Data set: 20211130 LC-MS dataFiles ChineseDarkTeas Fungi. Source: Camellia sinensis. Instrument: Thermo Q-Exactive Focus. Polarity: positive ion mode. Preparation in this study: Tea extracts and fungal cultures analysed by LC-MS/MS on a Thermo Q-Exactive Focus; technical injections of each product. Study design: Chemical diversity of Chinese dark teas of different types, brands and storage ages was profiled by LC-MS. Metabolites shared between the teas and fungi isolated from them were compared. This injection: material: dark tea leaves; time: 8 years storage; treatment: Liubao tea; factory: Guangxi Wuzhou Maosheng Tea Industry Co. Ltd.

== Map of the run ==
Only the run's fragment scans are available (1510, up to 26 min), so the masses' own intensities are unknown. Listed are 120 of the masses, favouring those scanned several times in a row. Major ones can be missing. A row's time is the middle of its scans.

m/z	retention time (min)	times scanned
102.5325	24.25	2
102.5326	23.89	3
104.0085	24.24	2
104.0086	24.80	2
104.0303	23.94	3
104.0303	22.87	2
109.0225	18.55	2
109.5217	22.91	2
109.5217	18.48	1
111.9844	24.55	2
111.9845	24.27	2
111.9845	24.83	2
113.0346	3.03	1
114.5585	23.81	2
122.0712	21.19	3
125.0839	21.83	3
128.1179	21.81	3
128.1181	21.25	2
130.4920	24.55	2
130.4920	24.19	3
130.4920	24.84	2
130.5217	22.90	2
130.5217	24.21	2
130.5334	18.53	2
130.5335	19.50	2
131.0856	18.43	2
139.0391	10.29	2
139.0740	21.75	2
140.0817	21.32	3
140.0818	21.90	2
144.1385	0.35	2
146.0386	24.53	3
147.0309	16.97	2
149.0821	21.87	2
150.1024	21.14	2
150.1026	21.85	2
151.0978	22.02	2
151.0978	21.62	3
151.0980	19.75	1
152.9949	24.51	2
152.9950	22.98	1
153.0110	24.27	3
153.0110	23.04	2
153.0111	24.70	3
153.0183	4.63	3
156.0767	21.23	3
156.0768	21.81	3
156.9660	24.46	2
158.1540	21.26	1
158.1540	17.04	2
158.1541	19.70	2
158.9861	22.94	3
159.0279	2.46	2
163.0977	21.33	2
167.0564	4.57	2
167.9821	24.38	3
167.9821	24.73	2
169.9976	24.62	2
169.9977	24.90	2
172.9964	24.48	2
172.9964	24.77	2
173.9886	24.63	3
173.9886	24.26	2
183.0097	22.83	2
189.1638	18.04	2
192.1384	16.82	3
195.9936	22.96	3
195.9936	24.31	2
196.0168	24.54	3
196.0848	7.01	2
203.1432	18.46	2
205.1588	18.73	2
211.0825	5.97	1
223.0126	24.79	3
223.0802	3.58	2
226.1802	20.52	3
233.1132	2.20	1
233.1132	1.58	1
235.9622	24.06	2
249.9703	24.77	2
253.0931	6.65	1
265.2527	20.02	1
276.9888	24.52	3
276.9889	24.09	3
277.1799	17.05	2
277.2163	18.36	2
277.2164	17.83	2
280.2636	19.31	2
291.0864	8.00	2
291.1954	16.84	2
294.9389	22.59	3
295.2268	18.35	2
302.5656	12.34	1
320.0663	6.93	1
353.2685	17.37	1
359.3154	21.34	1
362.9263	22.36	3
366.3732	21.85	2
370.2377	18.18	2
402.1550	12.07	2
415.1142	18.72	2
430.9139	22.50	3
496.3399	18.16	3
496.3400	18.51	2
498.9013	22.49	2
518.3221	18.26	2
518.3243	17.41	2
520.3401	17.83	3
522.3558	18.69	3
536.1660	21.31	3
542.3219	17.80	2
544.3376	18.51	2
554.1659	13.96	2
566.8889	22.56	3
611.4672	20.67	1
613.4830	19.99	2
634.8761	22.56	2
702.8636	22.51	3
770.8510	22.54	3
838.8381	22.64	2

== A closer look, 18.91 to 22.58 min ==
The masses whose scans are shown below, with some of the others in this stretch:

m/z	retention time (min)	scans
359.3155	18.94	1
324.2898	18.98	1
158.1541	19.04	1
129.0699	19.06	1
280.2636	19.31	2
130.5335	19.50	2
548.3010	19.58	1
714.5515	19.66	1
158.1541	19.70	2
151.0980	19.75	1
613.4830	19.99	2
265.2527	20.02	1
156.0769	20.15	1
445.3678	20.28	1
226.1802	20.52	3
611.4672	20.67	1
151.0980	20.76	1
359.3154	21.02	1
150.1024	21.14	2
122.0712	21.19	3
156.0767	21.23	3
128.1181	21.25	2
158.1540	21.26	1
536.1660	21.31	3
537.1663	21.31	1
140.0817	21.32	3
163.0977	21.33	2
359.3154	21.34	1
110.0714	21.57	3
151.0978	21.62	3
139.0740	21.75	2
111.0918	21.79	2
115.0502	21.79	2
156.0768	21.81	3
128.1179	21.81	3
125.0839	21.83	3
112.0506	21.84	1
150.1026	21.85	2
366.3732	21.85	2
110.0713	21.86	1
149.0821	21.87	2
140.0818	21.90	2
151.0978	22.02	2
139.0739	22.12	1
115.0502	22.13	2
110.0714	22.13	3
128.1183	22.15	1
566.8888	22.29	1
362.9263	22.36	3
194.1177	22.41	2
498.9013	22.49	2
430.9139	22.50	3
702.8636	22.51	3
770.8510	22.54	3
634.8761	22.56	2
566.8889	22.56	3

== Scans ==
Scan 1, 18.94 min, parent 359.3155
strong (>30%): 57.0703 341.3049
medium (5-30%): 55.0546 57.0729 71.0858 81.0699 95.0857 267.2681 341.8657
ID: The ion is C21H43O4+. (p = 1.00)

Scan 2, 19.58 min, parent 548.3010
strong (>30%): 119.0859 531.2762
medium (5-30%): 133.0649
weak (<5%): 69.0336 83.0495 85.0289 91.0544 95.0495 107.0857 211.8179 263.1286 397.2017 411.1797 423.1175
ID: Fragments: 531.2762 C33H39O6+, 119.0859 C9H11+. Best ion formula, uncertain: C33H42NO6+. (p = 0.90)

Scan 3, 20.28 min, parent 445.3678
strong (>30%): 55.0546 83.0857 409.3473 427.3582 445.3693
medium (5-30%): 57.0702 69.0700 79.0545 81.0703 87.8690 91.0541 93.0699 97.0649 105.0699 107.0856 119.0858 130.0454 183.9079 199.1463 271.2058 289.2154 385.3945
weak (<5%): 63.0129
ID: Assigned ions: 427.3582 C29H47O2+, 409.3473 C29H45O+. The ion is C29H49O3+. (p = 0.99) Class: Steroids and steroid derivatives.

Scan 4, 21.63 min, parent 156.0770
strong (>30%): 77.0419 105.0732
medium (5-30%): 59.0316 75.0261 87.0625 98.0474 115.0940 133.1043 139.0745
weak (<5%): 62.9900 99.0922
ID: Best ion formula, uncertain: C6H10N3O2+. A better scan would help confirm this. Some main peaks are unassigned, so the spectrum may be mixed.

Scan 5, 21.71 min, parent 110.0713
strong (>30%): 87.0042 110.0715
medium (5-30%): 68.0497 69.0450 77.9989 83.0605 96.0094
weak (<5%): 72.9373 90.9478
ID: Fragment formulas: 69.0450 C3H5N2+, 68.0497 C4H6N+. C5H8N3+; most likely C5H7N3 as [M+H]+. No structure assigned. Some main peaks are unassigned, so the spectrum may be mixed.

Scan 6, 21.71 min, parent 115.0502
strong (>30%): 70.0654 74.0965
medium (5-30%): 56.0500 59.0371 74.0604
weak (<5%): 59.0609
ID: The ion is C4H7N2O2+.

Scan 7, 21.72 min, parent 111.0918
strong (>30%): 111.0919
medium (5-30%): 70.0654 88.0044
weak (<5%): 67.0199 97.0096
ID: The ion is C6H11N2+.

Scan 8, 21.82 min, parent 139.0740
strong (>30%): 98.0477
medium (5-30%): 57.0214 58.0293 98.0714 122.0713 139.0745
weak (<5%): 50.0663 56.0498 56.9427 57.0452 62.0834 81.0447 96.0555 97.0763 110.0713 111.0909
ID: Small ions: 122.0713 C6H8N3+, 98.0714 C4H8N3+.

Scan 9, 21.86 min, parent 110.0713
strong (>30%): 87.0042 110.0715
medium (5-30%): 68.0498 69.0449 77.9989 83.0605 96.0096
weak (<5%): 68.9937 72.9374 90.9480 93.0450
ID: Best ion formula, uncertain: C5H8N3+.

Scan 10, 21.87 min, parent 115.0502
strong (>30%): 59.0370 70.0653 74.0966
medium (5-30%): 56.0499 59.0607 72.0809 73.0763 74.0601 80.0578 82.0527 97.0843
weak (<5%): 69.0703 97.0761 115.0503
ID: Best ion formula, uncertain: C4H7N2O2+.

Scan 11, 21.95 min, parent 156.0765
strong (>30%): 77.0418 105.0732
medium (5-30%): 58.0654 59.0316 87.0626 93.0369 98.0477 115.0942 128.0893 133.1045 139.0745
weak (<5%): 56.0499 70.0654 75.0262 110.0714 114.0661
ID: Best ion formula, uncertain: C6H10N3O2+. A better scan would help confirm this. Some main peaks are unassigned, so the spectrum may be mixed.

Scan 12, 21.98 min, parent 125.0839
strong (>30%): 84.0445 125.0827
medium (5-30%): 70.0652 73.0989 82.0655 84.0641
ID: Small ions: 84.0445 C4H6NO+, 82.0655 C5H8N+, 70.0652 C4H8N+. Commonly read as 84.0445 (glutamate or glutamine fragment), 70.0652 (proline immonium), though other structures fit.

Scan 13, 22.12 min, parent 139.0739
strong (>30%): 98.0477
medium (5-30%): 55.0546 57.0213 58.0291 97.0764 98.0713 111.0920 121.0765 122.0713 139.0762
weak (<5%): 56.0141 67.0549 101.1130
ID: Small ions: 122.0713 C6H8N3+, 98.0713 C4H8N3+, 97.0764 C5H9N2+, 55.0546 C4H7+.

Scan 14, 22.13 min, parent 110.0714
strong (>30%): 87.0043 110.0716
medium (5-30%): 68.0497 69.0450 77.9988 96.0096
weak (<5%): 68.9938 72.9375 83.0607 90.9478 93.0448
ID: C5H8N3+; most likely C5H7N3 as [M+H]+. No structure assigned.

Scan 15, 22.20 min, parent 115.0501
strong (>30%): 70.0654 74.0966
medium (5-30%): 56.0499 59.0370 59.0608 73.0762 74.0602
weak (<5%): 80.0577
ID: Best ion formula, uncertain: C4H7N2O2+. A better scan would help confirm this.

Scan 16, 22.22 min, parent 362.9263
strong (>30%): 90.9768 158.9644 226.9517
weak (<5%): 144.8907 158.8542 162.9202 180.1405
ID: Likely salt cluster ion. (p = 0.80)

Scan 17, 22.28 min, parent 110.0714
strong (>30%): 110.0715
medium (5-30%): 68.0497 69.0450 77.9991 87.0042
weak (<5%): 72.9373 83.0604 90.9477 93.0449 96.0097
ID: Mass differences fit NH3 to 93.0449, HCN to 83.0604. Best ion formula, uncertain: C5H8N3+.

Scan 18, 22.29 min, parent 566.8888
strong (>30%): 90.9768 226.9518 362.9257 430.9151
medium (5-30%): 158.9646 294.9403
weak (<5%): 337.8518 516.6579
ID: Likely salt cluster ion. (p = 0.80)

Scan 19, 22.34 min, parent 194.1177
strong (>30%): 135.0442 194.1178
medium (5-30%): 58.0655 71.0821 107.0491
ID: Mass differences fit C3H9N to 135.0442. Tentatively (4-carboxyphenyl)methyl-trimethylazanium, C[N+](C)(C)Cc1ccc(C(=O)O)cc1 or a related isomer (C11H16NO2, [M]+). (p = 0.52).
Structure candidates for C11H16NO2 [M]+, most likely first:
  (4-carboxyphenyl)methyl-trimethylazanium, C[N+](C)(C)Cc1ccc(C(=O)O)cc1 (0.35)
  (3-carboxyphenyl)methyl-trimethylazanium, C[N+](C)(C)Cc1cccc(C(=O)O)c1 (0.06)
  something else (0.59)

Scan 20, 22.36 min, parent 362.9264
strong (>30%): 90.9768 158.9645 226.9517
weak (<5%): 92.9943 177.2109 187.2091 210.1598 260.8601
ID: Likely salt cluster ion. (p = 0.80)

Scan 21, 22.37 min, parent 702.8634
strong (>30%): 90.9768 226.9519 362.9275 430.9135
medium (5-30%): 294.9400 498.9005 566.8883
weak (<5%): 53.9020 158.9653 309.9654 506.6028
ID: Likely salt cluster ion. (p = 0.89)

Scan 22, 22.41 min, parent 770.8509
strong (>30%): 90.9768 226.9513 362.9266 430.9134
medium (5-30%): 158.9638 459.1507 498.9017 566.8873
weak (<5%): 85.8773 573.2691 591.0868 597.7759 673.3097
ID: Likely salt cluster ion. (p = 0.90)

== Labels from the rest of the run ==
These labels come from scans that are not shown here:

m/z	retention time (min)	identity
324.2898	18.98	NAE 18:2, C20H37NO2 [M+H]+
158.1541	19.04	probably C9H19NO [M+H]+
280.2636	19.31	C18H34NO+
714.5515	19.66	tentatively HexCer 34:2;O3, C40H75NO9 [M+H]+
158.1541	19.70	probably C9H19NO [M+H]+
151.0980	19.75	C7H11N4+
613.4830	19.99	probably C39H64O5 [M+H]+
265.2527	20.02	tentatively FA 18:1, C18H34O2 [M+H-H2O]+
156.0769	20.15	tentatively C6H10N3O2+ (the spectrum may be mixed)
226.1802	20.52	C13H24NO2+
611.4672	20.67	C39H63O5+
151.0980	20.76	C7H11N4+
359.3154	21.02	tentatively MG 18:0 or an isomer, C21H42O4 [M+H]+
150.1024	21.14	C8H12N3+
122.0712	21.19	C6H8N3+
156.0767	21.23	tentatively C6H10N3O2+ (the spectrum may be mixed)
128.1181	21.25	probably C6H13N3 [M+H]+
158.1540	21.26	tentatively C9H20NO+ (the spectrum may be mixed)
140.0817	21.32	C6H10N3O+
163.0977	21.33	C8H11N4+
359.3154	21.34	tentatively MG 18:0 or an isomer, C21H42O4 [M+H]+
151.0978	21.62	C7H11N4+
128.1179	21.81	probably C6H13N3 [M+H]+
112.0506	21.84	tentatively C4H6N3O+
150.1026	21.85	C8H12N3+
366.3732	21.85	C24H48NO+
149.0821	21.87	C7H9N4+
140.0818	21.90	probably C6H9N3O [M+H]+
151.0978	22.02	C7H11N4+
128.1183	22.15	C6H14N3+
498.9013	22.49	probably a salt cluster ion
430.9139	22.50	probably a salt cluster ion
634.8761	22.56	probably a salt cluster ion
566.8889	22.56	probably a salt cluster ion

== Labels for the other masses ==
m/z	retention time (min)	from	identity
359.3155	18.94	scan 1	C21H43O4+
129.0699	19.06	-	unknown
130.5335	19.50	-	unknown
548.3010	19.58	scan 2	tentatively C33H42NO6+
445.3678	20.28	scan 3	C29H49O3+
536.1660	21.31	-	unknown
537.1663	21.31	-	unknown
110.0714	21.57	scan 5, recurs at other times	probably C5H7N3 [M+H]+ (the spectrum may be mixed) (perhaps background, or a peak's tail)
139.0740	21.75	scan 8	unknown
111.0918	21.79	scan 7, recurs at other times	probably C6H11N2+ (perhaps background, or a peak's tail)
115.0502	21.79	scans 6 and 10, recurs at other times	probably C4H7N2O2+ (perhaps background, or a peak's tail)
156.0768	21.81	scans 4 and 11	tentatively C6H10N3O2+ (the spectrum may be mixed)
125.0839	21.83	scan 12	unknown
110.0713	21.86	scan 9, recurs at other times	tentatively C5H8N3+ (perhaps background, or a peak's tail)
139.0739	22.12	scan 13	unknown
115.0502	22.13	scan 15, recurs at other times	tentatively C4H7N2O2+ (perhaps background, or a peak's tail)
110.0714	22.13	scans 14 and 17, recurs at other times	probably C5H7N3 [M+H]+ (perhaps background, or a peak's tail)
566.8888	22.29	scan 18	probably a salt cluster ion
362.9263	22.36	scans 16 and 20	probably a salt cluster ion
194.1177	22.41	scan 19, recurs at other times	tentatively (4-carboxyphenyl)methyl-trimethylazanium or an isomer, C11H16NO2 [M]+, usually a lab contaminant (perhaps background, or a peak's tail)
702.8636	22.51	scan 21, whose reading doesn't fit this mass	unknown
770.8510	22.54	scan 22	probably a salt cluster ion